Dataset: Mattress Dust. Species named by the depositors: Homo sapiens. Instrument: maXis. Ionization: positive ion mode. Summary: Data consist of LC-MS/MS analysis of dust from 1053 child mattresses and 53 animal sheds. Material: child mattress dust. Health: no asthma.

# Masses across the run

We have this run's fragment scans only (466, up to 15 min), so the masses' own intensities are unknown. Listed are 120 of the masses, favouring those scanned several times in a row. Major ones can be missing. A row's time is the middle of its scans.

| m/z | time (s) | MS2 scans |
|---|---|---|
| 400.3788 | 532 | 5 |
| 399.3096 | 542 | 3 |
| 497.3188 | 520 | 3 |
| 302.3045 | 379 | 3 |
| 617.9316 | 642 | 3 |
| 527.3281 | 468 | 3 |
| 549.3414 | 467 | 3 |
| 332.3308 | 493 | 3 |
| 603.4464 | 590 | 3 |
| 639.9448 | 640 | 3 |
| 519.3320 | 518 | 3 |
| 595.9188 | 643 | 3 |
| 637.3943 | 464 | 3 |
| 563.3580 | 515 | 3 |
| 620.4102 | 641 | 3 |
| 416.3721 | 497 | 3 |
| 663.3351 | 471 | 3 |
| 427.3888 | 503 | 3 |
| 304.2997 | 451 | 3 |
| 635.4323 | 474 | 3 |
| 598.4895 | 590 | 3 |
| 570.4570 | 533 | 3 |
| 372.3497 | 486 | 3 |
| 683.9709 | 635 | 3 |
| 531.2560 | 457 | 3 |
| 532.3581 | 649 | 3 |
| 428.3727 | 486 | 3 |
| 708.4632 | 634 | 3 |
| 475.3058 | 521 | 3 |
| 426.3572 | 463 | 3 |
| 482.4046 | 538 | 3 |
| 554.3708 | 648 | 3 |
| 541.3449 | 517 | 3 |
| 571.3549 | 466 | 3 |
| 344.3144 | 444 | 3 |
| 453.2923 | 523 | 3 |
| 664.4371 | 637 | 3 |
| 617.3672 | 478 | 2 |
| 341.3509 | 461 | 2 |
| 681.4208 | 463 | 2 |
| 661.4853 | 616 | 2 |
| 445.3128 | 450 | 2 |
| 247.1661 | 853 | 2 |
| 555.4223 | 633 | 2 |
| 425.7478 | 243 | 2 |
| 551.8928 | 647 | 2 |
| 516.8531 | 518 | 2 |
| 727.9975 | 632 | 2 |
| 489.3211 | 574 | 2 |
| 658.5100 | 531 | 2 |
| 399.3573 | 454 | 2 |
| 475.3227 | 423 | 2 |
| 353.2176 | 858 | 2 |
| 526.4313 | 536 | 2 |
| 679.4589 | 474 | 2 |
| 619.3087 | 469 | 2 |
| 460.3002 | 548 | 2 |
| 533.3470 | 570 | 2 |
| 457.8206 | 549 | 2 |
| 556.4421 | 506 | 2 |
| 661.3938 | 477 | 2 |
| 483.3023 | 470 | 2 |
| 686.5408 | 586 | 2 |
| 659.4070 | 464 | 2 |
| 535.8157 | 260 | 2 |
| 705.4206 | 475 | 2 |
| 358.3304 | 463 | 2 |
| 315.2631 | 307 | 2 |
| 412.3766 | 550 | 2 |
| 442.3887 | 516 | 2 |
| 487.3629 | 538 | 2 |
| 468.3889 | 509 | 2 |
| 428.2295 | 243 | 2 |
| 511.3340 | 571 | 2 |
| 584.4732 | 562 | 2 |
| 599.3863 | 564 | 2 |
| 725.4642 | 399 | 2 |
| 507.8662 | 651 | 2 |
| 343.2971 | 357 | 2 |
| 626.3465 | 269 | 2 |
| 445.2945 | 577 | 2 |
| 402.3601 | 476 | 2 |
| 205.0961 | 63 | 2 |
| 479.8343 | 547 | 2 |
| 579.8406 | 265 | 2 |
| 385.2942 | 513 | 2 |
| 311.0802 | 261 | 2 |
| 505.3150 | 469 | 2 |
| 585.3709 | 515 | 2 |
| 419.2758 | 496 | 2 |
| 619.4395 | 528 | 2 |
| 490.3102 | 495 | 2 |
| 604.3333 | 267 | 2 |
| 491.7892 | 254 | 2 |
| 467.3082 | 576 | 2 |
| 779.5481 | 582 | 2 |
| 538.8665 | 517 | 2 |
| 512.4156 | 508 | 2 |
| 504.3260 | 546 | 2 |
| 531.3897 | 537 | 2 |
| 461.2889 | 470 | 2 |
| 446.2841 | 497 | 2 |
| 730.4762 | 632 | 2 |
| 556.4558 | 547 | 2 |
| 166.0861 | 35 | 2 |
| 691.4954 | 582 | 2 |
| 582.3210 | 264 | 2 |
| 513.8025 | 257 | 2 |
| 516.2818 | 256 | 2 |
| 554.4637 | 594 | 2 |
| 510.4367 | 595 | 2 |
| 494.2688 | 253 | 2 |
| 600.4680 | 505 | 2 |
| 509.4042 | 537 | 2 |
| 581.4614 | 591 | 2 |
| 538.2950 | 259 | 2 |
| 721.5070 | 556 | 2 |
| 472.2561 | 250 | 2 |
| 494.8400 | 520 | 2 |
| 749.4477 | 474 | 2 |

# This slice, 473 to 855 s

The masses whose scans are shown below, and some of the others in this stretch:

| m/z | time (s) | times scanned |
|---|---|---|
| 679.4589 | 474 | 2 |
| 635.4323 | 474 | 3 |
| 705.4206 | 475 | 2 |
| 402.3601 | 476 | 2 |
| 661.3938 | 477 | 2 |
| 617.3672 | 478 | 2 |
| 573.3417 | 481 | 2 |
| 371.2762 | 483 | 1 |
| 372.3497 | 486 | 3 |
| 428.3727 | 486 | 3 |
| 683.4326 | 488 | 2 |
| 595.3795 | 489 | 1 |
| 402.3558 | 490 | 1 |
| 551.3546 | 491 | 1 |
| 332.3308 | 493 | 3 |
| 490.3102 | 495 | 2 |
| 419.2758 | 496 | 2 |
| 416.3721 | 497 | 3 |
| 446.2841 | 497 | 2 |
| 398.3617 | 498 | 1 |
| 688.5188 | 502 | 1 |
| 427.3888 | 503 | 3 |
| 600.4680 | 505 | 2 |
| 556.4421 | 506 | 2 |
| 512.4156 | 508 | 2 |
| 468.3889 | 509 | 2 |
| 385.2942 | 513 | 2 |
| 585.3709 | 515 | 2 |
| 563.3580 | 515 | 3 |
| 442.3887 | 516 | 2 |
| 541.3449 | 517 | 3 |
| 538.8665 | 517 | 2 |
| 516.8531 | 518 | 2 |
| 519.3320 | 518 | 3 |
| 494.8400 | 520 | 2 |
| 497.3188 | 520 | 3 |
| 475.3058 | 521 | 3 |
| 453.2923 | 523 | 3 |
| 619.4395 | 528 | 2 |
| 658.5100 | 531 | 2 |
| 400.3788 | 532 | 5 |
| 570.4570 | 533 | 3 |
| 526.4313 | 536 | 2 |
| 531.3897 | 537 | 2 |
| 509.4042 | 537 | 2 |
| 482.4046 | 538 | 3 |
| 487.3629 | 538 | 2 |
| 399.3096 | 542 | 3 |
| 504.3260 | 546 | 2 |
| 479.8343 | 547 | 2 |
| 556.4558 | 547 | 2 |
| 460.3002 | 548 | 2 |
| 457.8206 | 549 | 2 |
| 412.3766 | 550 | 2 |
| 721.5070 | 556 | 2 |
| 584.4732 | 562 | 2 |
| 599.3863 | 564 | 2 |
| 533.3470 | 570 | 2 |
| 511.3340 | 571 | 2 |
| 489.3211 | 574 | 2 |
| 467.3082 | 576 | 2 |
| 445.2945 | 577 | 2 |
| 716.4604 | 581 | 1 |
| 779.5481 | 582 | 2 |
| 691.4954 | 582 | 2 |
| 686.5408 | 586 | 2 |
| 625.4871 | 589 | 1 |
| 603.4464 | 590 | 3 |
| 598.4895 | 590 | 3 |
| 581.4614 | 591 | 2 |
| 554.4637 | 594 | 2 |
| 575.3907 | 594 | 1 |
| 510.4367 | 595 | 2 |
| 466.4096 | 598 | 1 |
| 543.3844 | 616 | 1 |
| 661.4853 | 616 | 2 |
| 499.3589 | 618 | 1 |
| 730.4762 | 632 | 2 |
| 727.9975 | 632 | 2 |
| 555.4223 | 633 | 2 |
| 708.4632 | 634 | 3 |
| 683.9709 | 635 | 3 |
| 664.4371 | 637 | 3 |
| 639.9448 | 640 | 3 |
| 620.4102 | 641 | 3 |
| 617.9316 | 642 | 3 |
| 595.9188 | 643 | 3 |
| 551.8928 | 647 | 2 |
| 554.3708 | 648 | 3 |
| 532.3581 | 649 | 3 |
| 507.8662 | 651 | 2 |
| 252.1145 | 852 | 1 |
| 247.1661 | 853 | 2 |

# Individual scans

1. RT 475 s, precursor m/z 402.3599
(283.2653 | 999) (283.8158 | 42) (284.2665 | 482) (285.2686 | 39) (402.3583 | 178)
Likely 2-hexadecanoyloxyethyl-bis(2-hydroxyethyl)-methylazanium, CCCCCCCCCCCCCCCC(=O)OCC[N+](C)(CCO)CCO or a close isomer (C23H48NO4, [M]+).
Assigned peaks: 402.3583 precursor | 283.2653 C18H35O2+ (loss of C5H13NO2)

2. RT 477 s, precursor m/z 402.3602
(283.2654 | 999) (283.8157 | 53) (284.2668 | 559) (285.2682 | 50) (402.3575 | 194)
Likely 2-hexadecanoyloxyethyl-bis(2-hydroxyethyl)-methylazanium, CCCCCCCCCCCCCCCC(=O)OCC[N+](C)(CCO)CCO or a close isomer (C23H48NO4, [M]+).
Assigned peaks: 402.3575 precursor | 283.2654 C18H35O2+ (loss of C5H13NO2)

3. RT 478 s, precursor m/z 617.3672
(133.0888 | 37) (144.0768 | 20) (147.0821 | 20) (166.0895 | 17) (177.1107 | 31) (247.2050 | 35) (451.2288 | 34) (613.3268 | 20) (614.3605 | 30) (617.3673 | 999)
Tentative composition C33H54NaO9+. Another ion of the same compound would help confirm this.
Assigned peaks: 617.3673 precursor | 147.0821 C10H11O+

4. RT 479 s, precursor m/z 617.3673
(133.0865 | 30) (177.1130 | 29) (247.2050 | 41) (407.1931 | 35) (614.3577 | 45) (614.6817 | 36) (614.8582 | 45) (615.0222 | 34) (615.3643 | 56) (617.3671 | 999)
Tentative composition C33H54NaO9+. Another ion of the same compound would help confirm this.

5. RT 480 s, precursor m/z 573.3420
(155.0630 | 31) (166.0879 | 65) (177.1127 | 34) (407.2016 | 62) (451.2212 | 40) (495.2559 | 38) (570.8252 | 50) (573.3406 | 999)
Tentative composition C31H50NaO8+. Another ion of the same compound would help confirm this.

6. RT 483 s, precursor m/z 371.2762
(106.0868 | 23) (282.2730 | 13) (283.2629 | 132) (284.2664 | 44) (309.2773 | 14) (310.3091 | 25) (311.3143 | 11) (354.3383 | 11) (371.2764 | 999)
By mass alone: 106.0868 C4H12NO2+.

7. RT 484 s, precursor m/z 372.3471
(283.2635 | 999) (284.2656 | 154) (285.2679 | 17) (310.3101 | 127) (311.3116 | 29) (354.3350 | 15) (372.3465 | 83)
Ion C22H46NO3+, likely [M+H]+ of C22H45NO3; structure open.
Assigned peaks: 372.3465 precursor | 310.3101 C20H40NO+ (loss of C2H6O2) | 283.2635 C18H35O2+ (loss of C4H11NO)
Structure candidates for C22H46NO3 [M]+, most likely first: 2-hexadecanoyloxyethyl-(2-hydroxyethyl)-dimethylazanium, CCCCCCCCCCCCCCCC(=O)OCC[N+](C)(C)CCO 11% | something else 89%

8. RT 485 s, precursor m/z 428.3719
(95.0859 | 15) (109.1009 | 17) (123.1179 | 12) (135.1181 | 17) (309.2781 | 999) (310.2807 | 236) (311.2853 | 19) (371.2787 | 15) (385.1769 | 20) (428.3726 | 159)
Tentatively CCCCCCCCC=CCCCCCCCC(=O)OCC[N+](C)(CCO)CCO or a related isomer (C25H50NO4, [M]+).
Assigned peaks: 428.3726 precursor | 309.2781 C20H37O2+ (loss of C5H13NO2)

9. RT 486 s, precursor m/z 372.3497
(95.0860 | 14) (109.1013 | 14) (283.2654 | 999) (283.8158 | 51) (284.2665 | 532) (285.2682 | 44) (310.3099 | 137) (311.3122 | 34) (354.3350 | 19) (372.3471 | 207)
Ion C22H46NO3+, likely [M+H]+ of C22H45NO3; structure open.
Assigned peaks: 372.3471 precursor | 310.3099 C20H40NO+ (loss of C2H6O2) | 283.2654 C18H35O2+ (loss of C4H11NO)
Structure candidates for C22H46NO3 [M]+, most likely first: 2-hexadecanoyloxyethyl-(2-hydroxyethyl)-dimethylazanium, CCCCCCCCCCCCCCCC(=O)OCC[N+](C)(C)CCO 11% | something else 89%

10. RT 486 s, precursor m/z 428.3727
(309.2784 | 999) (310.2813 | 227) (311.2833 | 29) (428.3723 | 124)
Tentatively CCCCCCCCC=CCCCCCCCC(=O)OCC[N+](C)(CCO)CCO or a related isomer (C25H50NO4, [M]+).
Assigned peaks: 428.3723 precursor | 309.2784 C20H37O2+ (loss of C5H13NO2)

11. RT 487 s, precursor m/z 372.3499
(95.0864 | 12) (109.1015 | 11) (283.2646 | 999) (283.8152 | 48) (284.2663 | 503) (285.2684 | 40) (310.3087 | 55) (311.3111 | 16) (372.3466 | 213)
Tentatively 2-hexadecanoyloxyethyl-(2-hydroxyethyl)-dimethylazanium, CCCCCCCCCCCCCCCC(=O)OCC[N+](C)(C)CCO or a related isomer (C22H46NO3, [M]+). Class: Organonitrogen compounds.
Assigned peaks: 372.3466 precursor | 310.3087 C20H40NO+ (loss of C2H6O2) | 283.2646 C18H35O2+ (loss of C4H11NO)

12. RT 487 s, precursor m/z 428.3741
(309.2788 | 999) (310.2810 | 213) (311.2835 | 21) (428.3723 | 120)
Tentatively CCCCCCCCC=CCCCCCCCC(=O)OCC[N+](C)(CCO)CCO or a related isomer (C25H50NO4, [M]+).
Assigned peaks: 428.3723 precursor | 309.2788 C20H37O2+ (loss of C5H13NO2)

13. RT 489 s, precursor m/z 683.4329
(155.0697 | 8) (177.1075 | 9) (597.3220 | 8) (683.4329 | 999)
Tentative composition C37H63O11+. This scan alone may not settle the call.
Assigned peaks: 683.4329 precursor | 597.3220 C31H49O11+ (loss of C6H14) | 155.0697 C8H11O3+

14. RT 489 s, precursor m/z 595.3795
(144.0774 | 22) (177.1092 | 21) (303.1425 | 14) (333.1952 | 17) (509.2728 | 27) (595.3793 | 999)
Tentative composition C33H55O9+. This scan alone may not settle the call.
Assigned peaks: 595.3793 precursor | 509.2728 C27H41O9+ (loss of C6H14) | 303.1425 C14H23O7+
Structure candidates for C33H54O9 [M+H]+, most likely first: CC(C)CCC(O)C(C)C1C(OC2OC(CO)C(O)C(O)C2O)CC2C3CC=C4CC(O)CCC4(C)C3CC(=O)C21C 16% | something else 84%

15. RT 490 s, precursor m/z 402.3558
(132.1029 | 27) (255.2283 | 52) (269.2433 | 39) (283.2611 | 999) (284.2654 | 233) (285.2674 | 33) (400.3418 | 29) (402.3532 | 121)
Likely 2-hexadecanoyloxyethyl-bis(2-hydroxyethyl)-methylazanium, CCCCCCCCCCCCCCCC(=O)OCC[N+](C)(CCO)CCO or a close isomer (C23H48NO4, [M]+).
Assigned peaks: 402.3532 precursor | 283.2611 C18H35O2+ (loss of C5H13NO2)

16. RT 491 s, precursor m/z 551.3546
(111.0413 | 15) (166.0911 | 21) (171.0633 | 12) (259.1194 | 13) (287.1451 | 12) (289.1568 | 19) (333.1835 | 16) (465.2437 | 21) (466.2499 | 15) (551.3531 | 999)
Ion C29H52NaO8+, likely [M+Na]+ of C29H52O8; structure open. This scan alone may not settle the call.
Assigned peaks: 551.3531 precursor | 465.2437 C23H38NaO8+ (loss of C6H14) | 259.1194 C12H19O6+ | 111.0413 C4H8NaO2+
Structure candidates for C29H52O8 [M+Na]+, most likely first: CCCCCCC(C)(C)c1ccc(OCCOCCOCCOCCOCCOCCOCCO)cc1 33% | something else 67%

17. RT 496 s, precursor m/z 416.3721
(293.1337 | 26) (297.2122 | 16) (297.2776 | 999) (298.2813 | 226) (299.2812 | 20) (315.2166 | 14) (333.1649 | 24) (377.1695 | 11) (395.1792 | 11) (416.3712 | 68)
Tentative composition C24H50NO4+.
Assigned peaks: 416.3712 precursor | 297.2776 C19H37O2+ (loss of C5H13NO2)
Structure candidates for C24H50NO4 [M]+, most likely first: CCCCCCCCCCCCCCCCC(=O)OCC[N+](C)(CCO)CCO (in silico) 11% | something else 89%

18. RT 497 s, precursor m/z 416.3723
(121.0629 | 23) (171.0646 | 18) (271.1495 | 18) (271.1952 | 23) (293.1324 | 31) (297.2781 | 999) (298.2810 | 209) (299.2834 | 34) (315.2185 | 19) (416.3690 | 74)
Tentative composition C24H50NO4+. This scan alone may not settle the call.
Assigned peaks: 416.3690 precursor | 297.2781 C19H37O2+ (loss of C5H13NO2)

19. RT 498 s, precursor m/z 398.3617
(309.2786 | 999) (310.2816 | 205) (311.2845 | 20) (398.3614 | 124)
Tentatively CCCCCCCCC=CCCCCCCCC(=O)OCC[N+](C)(C)CCO or a related isomer (C24H48NO3, [M]+). Class: Fatty Acyls.
Assigned peaks: 398.3614 precursor | 309.2786 C20H37O2+ (loss of C4H11NO)

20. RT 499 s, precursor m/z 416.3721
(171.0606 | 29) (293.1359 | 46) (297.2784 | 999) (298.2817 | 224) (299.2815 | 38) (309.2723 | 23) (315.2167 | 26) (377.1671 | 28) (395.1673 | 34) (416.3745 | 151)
The ion is C24H50NO4+. This scan alone may not settle the call.
Assigned peaks: 416.3745 precursor | 297.2784 C19H37O2+ (loss of C5H13NO2)

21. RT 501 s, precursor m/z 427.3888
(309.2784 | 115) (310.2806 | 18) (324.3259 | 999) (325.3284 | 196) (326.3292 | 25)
Tentatively carboxymethyl-dimethyl-[3-(octadecanoylamino)propyl]azanium, CCCCCCCCCCCCCCCCCC(=O)NCCC[N+](C)(C)CC(=O)[O-] or a related isomer (C25H50N2O3, [M+H]+).
Assigned peaks: 324.3259 C21H42NO+ (loss of C4H9NO2) | 309.2784 C20H37O2+ (loss of C5H14N2O)

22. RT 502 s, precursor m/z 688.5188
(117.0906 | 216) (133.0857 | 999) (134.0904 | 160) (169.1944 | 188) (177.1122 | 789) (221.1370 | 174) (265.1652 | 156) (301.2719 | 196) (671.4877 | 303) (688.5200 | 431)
Tentatively CCCCCCCCCCCCOCCOCCOCCOCCOCCOCCOCCOCCOCCOCCOCCO or a related isomer (C34H70O12, [M+NH4]+). Class: Organooxygen compounds.
Assigned peaks: 688.5200 precursor | 671.4877 C34H71O12+ (loss of NH3) | 301.2719 C18H37O3+ | 265.1652 C12H25O6+ | 221.1370 C10H21O5+ | 169.1944 C12H25+ | 117.0906 C6H13O2+

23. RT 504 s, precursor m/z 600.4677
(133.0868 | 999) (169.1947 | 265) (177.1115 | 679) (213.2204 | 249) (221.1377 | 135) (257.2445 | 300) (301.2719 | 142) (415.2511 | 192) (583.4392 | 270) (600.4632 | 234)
Tentatively Polidocanol, CCCCCCCCCCCCOCCOCCOCCOCCOCCOCCOCCOCCOCCO or a related isomer (C30H62O10, [M+NH4]+). Class: Organooxygen compounds.
Assigned peaks: 600.4632 precursor | 583.4392 C30H63O10+ (loss of NH3) | 415.2511 C18H39O10+ (loss of C12H27N) | 301.2719 C18H37O3+ | 257.2445 C16H33O2+ | 221.1377 C10H21O5+ | 213.2204 C14H29O+ | 169.1947 C12H25+

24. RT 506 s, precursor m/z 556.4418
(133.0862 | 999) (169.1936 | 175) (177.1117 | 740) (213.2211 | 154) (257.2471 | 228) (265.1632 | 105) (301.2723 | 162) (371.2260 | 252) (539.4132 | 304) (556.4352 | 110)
Tentatively Octaethylene glycol monododecyl ether, CCCCCCCCCCCCOCCOCCOCCOCCOCCOCCOCCOCCO or a related isomer (C28H58O9, [M+NH4]+). Class: Organooxygen compounds.
Assigned peaks: 556.4352 precursor | 539.4132 C28H59O9+ (loss of NH3) | 371.2260 C16H35O9+ (loss of C12H27N) | 301.2723 C18H37O3+ | 265.1632 C12H25O6+ | 257.2471 C16H33O2+ | 213.2211 C14H29O+ | 169.1936 C12H25+

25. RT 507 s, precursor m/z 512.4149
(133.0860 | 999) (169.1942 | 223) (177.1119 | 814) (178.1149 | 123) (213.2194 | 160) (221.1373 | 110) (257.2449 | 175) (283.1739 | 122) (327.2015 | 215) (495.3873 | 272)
Tentatively Dodecylheptaglycol, CCCCCCCCCCCCOCCOCCOCCOCCOCCOCCOCCO or a related isomer (C26H54O8, [M+NH4]+). Class: Organooxygen compounds.
Assigned peaks: 495.3873 C26H55O8+ (loss of NH3) | 327.2015 C14H31O8+ (loss of C12H27N) | 283.1739 C12H27O7+ | 257.2449 C16H33O2+ | 221.1373 C10H21O5+ | 213.2194 C14H29O+ | 169.1942 C12H25+

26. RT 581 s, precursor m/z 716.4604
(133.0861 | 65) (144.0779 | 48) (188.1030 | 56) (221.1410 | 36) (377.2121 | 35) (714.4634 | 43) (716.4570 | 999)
Tentative composition C34H70NO12S+. This scan alone may not settle the call.

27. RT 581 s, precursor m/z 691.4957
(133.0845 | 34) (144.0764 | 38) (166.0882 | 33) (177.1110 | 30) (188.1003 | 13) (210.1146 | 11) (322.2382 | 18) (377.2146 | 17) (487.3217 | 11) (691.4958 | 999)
Ion C35H72NaO11+, likely [M+Na]+ of C35H72O11; structure open.
Assigned peaks: 691.4958 precursor | 487.3217 C24H48NaO8+
Structure candidates for C35H72O11 [M+Na]+, most likely first: CCCCCCCCCCCCCCCOCCOCCOCCOCCOCCOCCOCCOCCOCCOCCO 45% | CCCCCCCCCCCCCOCCOCCOCCOCCOCCOCCOCCOCCOCCOCCOCC 9% | CCCCCCCCCCCCOCC(C)OCC(C)OCC(C)OCCOCCOCCOCCOCCOCCOCCO 5% | something else 41%

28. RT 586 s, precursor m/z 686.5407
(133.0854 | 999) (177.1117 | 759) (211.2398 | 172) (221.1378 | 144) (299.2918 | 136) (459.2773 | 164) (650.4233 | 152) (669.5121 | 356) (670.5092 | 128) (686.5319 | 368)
Comes out with scan 27, and the two masses fit one molecule, C35H72O11, as [M+Na]+ there and [M+NH4]+ here. The ion is then C35H76NO11+.
Assigned peaks: 670.5092 C34H72NO11+ (loss of CH4) | 669.5121 C35H73O11+ (loss of NH3) | 459.2773 C20H43O11+ | 299.2918 C19H39O2+ | 221.1378 C10H21O5+ | 211.2398 C15H31+
Structure candidates for C35H72O11 [M+NH4]+, most likely first: CCCCCCCCCCCCCCCOCCOCCOCCOCCOCCOCCOCCOCCOCCOCCO 33% | something else 67%

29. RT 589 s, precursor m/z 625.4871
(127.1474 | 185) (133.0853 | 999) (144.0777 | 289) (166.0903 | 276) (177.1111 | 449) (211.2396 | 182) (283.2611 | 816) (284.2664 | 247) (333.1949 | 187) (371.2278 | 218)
Tentatively CCCCCCCCCCCCCCCOCCOCCOCCOCCOCCOCCOCCOCCOCCO or a related isomer (C33H68O10, [M+H]+). Class: Organooxygen compounds.
Assigned peaks: 371.2278 C16H35O9+ | 283.2611 C18H35O2+ | 211.2396 C15H31+ | 127.1474 C9H19+

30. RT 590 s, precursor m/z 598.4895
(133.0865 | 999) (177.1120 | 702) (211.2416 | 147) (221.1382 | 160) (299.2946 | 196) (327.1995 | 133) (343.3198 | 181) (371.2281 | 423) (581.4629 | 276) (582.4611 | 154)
Tentatively CCCCCCCCCCCCCCCOCCOCCOCCOCCOCCOCCOCCOCCO or a related isomer (C31H64O9, [M+NH4]+). Class: Organooxygen compounds.
Assigned peaks: 582.4611 C30H64NO9+ (loss of CH4) | 581.4629 C31H65O9+ (loss of NH3) | 371.2281 C16H35O9+ | 327.1995 C14H31O8+ | 299.2946 C19H39O2+ | 211.2416 C15H31+
Structure candidates for C31H64O9 [M+NH4]+, most likely first: CCCCCCCCCCCCCCCOCCOCCOCCOCCOCCOCCOCCOCCO 41% | something else 59%

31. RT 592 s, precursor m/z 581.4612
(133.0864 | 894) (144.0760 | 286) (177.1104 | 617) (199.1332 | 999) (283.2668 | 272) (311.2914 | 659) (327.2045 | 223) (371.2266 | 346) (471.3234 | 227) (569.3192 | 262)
Comes out with scan 30, and the two masses fit one molecule, C31H64O9, as [M+NH4]+ there and [M+H]+ here. The ion is then C31H65O9+.
Assigned peaks: 371.2266 C16H35O9+ | 327.2045 C14H31O8+ | 311.2914 C20H39O2+ | 199.1332 C11H19O3+
Structure candidates for C31H64O9 [M+H]+, most likely first: CCCCCCCCCCCCCCCOCCOCCOCCOCCOCCOCCOCCOCCO 35% | CC(C)CCCC(C)CCCC(C)CCOCCOCCOCCOCCOCCOCCOCCOCCO 5% | something else 60%

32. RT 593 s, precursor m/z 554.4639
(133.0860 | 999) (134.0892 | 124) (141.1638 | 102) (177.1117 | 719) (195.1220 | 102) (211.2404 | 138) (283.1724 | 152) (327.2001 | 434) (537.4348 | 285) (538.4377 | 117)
Tentatively CCCCCCCCCCCCCCCOCCOCCOCCOCCOCCOCCOCCO or a related isomer (C29H60O8, [M+NH4]+). Class: Organooxygen compounds.
Assigned peaks: 537.4348 C29H61O8+ (loss of NH3) | 327.2001 C14H31O8+ | 211.2404 C15H31+ | 195.1220 C8H19O5+ | 141.1638 C10H21+

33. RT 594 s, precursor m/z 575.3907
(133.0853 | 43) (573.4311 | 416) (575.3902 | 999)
Appears at about the same time as scan 32, and the two masses fit one molecule, C29H60O8, as [M+NH4]+ there and [M+K]+ here. So this ion is probably C29H60KO8+.

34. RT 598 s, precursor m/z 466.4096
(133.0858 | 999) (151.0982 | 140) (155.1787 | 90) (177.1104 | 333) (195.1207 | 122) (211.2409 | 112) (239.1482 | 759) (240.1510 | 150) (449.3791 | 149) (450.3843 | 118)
Tentatively CCCCCCCCCCCCCCCOCCOCCOCCOCCOCCO or a related isomer (C25H52O6, [M+NH4]+). Class: Organooxygen compounds.
Assigned peaks: 449.3791 C25H53O6+ (loss of NH3) | 239.1482 C10H23O6+ | 211.2409 C15H31+ | 195.1207 C8H19O5+ | 155.1787 C11H23+

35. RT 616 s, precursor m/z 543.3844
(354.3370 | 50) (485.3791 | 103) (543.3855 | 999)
Tentatively CCCCCCCCCCCCCCCC(=O)OCCOCCOCCOCCOCCOCCO or a related isomer (C28H56O8, [M+Na]+). Another ion of the same compound would help confirm this.

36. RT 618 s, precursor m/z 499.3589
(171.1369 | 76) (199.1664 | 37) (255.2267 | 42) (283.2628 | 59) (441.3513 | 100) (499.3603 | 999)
Ion C26H52NaO7+, likely [M+Na]+ of C26H52O7; structure open. Class: Fatty Acyls. This scan alone may not settle the call.
Assigned peaks: 499.3603 precursor | 441.3513 C24H50NaO5+ (loss of C2H2O2) | 283.2628 C18H35O2+ | 171.1369 C10H19O2+
Structure candidates for C26H52O7 [M+Na]+, most likely first: CCCCCCCCCCCCCCCC(=O)OCCOCCOCCOCCOCCO 33% | CCCCCCCCOCCOCCOCCOCCOCCOC(=O)CCCCCCC 5% | something else 62%

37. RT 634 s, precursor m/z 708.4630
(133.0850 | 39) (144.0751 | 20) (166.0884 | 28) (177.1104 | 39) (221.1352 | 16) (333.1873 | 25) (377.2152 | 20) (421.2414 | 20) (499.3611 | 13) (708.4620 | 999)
By mass alone: 144.0751 C5H10N3O2+.

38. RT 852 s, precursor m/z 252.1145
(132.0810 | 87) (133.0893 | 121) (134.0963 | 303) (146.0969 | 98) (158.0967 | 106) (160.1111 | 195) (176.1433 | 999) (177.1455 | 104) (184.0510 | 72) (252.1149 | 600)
Tentative formulas, best first: C14H19ClNO+, score 0.43.

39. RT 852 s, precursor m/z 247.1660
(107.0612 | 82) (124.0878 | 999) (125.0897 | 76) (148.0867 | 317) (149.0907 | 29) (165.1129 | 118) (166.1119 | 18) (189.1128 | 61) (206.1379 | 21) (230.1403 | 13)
Tentative composition C12H19N6+.
Assigned peaks: 189.1128 C10H13N4+ (loss of C2H6N2) | 165.1129 C8H13N4+ (loss of C4H6N2) | 148.0867 C8H10N3+ (loss of C4H9N3) | 124.0878 C6H10N3+ (loss of C6H9N3) | 107.0612 C6H7N2+ (loss of C6H12N4)

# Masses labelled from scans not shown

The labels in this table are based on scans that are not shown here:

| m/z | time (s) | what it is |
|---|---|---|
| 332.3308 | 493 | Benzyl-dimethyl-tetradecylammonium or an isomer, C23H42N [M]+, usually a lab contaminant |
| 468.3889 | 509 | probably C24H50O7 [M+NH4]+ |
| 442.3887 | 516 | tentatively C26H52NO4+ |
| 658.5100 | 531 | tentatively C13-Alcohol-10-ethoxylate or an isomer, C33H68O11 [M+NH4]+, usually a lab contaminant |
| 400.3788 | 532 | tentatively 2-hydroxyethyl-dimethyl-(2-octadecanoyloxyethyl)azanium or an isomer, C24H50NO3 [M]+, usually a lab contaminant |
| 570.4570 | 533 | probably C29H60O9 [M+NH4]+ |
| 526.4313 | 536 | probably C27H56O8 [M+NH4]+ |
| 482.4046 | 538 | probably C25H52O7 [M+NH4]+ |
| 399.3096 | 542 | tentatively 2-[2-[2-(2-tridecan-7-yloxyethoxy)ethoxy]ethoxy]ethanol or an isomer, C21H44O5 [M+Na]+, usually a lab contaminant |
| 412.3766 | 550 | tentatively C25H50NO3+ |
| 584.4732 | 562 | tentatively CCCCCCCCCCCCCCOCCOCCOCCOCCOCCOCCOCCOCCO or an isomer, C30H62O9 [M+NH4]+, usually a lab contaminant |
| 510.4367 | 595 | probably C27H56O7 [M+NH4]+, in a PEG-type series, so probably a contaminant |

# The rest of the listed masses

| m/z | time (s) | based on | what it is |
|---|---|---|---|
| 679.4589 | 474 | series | probably a PEG-type polymer or detergent, one of a series 44.026 Da apart in neutral mass |
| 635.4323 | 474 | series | probably a PEG-type polymer or detergent, one of a series 44.026 Da apart in neutral mass |
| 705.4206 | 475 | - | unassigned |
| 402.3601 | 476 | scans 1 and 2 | likely 2-hexadecanoyloxyethyl-bis(2-hydroxyethyl)-methylazanium or an isomer, C23H48NO4 [M]+, usually a lab contaminant |
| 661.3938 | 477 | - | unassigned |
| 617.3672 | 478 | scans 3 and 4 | tentatively C33H54NaO9+ |
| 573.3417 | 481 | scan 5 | tentatively C31H50NaO8+ |
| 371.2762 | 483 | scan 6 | unassigned |
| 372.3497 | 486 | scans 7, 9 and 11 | tentatively 2-hexadecanoyloxyethyl-(2-hydroxyethyl)-dimethylazanium or an isomer, C22H46NO3 [M]+ |
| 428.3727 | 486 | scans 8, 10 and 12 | tentatively CCCCCCCCC=CCCCCCCCC(=O)OCC[N+](C)(CCO)CCO or an isomer, C25H50NO4 [M]+, usually a lab contaminant |
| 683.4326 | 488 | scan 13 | tentatively C37H63O11+, in a PEG-type series, so probably a contaminant |
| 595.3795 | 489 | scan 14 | tentatively C33H55O9+, in a PEG-type series, so probably a contaminant |
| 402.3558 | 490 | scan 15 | likely 2-hexadecanoyloxyethyl-bis(2-hydroxyethyl)-methylazanium or an isomer, C23H48NO4 [M]+, usually a lab contaminant |
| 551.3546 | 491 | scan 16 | probably C29H52O8 [M+Na]+, in a PEG-type series, so probably a contaminant |
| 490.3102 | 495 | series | probably a PEG-type polymer or detergent, one of a series 44.026 Da apart in neutral mass |
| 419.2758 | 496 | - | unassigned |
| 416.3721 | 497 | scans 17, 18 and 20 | tentatively C24H50NO4+ |
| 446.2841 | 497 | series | probably a PEG-type polymer or detergent, one of a series 44.026 Da apart in neutral mass |
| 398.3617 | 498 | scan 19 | tentatively CCCCCCCCC=CCCCCCCCC(=O)OCC[N+](C)(C)CCO or an isomer, C24H48NO3 [M]+, usually a lab contaminant |
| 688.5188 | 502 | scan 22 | tentatively CCCCCCCCCCCCOCCOCCOCCOCCOCCOCCOCCOCCOCCOCCOCCO or an isomer, C34H70O12 [M+NH4]+, usually a lab contaminant |
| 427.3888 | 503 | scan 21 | tentatively carboxymethyl-dimethyl-[3-(octadecanoylamino)propyl]azanium or an isomer, C25H50N2O3 [M+H]+, usually a lab contaminant |
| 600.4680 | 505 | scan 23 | tentatively Polidocanol or an isomer, C30H62O10 [M+NH4]+, usually a lab contaminant |
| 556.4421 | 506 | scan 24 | tentatively Octaethylene glycol monododecyl ether or an isomer, C28H58O9 [M+NH4]+, usually a lab contaminant |
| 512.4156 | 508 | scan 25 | tentatively Dodecylheptaglycol or an isomer, C26H54O8 [M+NH4]+, usually a lab contaminant |
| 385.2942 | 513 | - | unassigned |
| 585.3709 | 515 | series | probably a PEG-type polymer or detergent, one of a series 44.026 Da apart in neutral mass |
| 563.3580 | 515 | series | probably a PEG-type polymer or detergent, one of a series 44.026 Da apart in neutral mass |
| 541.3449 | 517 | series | probably a PEG-type polymer or detergent, one of a series 44.026 Da apart in neutral mass |
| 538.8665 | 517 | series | probably a PEG-type polymer or detergent, one of a series 44.026 Da apart in neutral mass |
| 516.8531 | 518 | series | probably a PEG-type polymer or detergent, one of a series 44.026 Da apart in neutral mass |
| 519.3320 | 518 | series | probably a PEG-type polymer or detergent, one of a series 44.026 Da apart in neutral mass |
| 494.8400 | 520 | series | probably a PEG-type polymer or detergent, one of a series 44.026 Da apart in neutral mass |
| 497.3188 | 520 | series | probably a PEG-type polymer or detergent, one of a series 44.026 Da apart in neutral mass |
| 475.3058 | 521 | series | probably a PEG-type polymer or detergent, one of a series 44.026 Da apart in neutral mass |
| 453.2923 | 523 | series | probably a PEG-type polymer or detergent, one of a series 44.026 Da apart in neutral mass |
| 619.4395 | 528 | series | probably a PEG-type polymer or detergent, one of a series 44.026 Da apart in neutral mass |
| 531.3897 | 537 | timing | probably [M+Na]+ of the molecule that gives 526.4313 (C27H56O8) |
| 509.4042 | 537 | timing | probably [M+H]+ of the molecule that gives 526.4313 (C27H56O8) |
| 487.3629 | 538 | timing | probably [M+Na]+ of the molecule that gives 482.4046 (C25H52O7) |
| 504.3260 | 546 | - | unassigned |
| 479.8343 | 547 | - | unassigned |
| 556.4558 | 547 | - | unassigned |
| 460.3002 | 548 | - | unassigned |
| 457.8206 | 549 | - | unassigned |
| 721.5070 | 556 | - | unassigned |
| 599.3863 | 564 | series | probably a PEG-type polymer or detergent, one of a series 44.026 Da apart in neutral mass |
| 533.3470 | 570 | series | probably a PEG-type polymer or detergent, one of a series 44.026 Da apart in neutral mass |
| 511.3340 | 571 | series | probably a PEG-type polymer or detergent, one of a series 44.026 Da apart in neutral mass |
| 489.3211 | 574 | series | probably a PEG-type polymer or detergent, one of a series 44.026 Da apart in neutral mass |
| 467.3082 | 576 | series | probably a PEG-type polymer or detergent, one of a series 44.026 Da apart in neutral mass |
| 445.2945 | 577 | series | probably a PEG-type polymer or detergent, one of a series 44.026 Da apart in neutral mass |
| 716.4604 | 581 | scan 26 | tentatively C34H70NO12S+ |
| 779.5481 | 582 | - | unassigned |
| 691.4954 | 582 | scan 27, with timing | probably [M+Na]+ of the molecule that gives 686.5408 (C35H72O11), in a PEG-type series, so probably a contaminant |
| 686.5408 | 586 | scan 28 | probably C35H72O11 [M+NH4]+, in a PEG-type series, so probably a contaminant |
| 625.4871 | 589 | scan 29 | tentatively CCCCCCCCCCCCCCCOCCOCCOCCOCCOCCOCCOCCOCCOCCO or an isomer, C33H68O10 [M+H]+, usually a lab contaminant |
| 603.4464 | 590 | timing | probably [M+Na]+ of the molecule that gives 598.4895 (tentatively CCCCCCCCCCCCCCCOCCOCCOCCOCCOCCOCCOCCOCCO or an isomer), usually a lab contaminant |
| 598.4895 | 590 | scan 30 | tentatively CCCCCCCCCCCCCCCOCCOCCOCCOCCOCCOCCOCCOCCO or an isomer, C31H64O9 [M+NH4]+, usually a lab contaminant |
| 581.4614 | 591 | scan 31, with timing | probably [M+H]+ of the molecule that gives 598.4895 (tentatively CCCCCCCCCCCCCCCOCCOCCOCCOCCOCCOCCOCCOCCO or an isomer), usually a lab contaminant |
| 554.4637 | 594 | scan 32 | tentatively CCCCCCCCCCCCCCCOCCOCCOCCOCCOCCOCCOCCO or an isomer, C29H60O8 [M+NH4]+, usually a lab contaminant |
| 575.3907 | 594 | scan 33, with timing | probably [M+K]+ of the molecule that gives 554.4637 (tentatively CCCCCCCCCCCCCCCOCCOCCOCCOCCOCCOCCOCCO or an isomer), usually a lab contaminant |
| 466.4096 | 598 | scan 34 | tentatively CCCCCCCCCCCCCCCOCCOCCOCCOCCOCCO or an isomer, C25H52O6 [M+NH4]+, usually a lab contaminant |
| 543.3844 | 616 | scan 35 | tentatively CCCCCCCCCCCCCCCC(=O)OCCOCCOCCOCCOCCOCCO or an isomer, C28H56O8 [M+Na]+, usually a lab contaminant |
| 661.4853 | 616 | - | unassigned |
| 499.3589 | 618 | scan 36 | probably C26H52O7 [M+Na]+ |
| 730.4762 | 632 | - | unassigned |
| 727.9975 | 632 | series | probably a PEG-type polymer or detergent, one of a series 44.026 Da apart in neutral mass |
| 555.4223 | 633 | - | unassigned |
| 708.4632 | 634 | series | probably a PEG-type polymer or detergent, one of a series 44.026 Da apart in neutral mass |
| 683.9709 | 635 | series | probably a PEG-type polymer or detergent, one of a series 44.026 Da apart in neutral mass |
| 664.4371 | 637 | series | probably a PEG-type polymer or detergent, one of a series 44.026 Da apart in neutral mass |
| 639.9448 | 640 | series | probably a PEG-type polymer or detergent, one of a series 44.026 Da apart in neutral mass |
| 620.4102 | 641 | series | probably a PEG-type polymer or detergent, one of a series 44.026 Da apart in neutral mass |
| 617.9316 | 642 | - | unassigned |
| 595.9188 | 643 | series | probably a PEG-type polymer or detergent, one of a series 44.026 Da apart in neutral mass |
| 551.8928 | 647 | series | probably a PEG-type polymer or detergent, one of a series 44.026 Da apart in neutral mass |
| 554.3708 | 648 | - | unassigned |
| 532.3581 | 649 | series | probably a PEG-type polymer or detergent, one of a series 44.026 Da apart in neutral mass |
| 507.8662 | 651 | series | probably a PEG-type polymer or detergent, one of a series 44.026 Da apart in neutral mass |
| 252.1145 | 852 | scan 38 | unassigned |
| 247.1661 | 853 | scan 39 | tentatively C12H19N6+ |

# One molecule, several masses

- At 536 s, 3 masses probably come from one molecule, C27H56O8: 526.4313 [M+NH4]+, 509.4042 [M+H]+ and 531.3897 [M+Na]+.
- At 538 s, 2 masses probably come from one molecule, C25H52O7: 482.4046 [M+NH4]+ and 487.3629 [M+Na]+.
- At 586 s, 2 masses probably come from one molecule, C35H72O11, in a PEG-type series, so probably a contaminant: 686.5408 [M+NH4]+ and 691.4954 [M+Na]+.
- At 590 s, 3 masses probably come from one molecule, tentatively CCCCCCCCCCCCCCCOCCOCCOCCOCCOCCOCCOCCOCCO or an isomer (C31H64O9), usually a lab contaminant: 598.4895 [M+NH4]+, 581.4614 [M+H]+ and 603.4464 [M+Na]+.
- At 594 s, 2 masses probably come from one molecule, tentatively CCCCCCCCCCCCCCCOCCOCCOCCOCCOCCOCCOCCO or an isomer (C29H60O8), usually a lab contaminant: 554.4637 [M+NH4]+ and 575.3907 [M+K]+.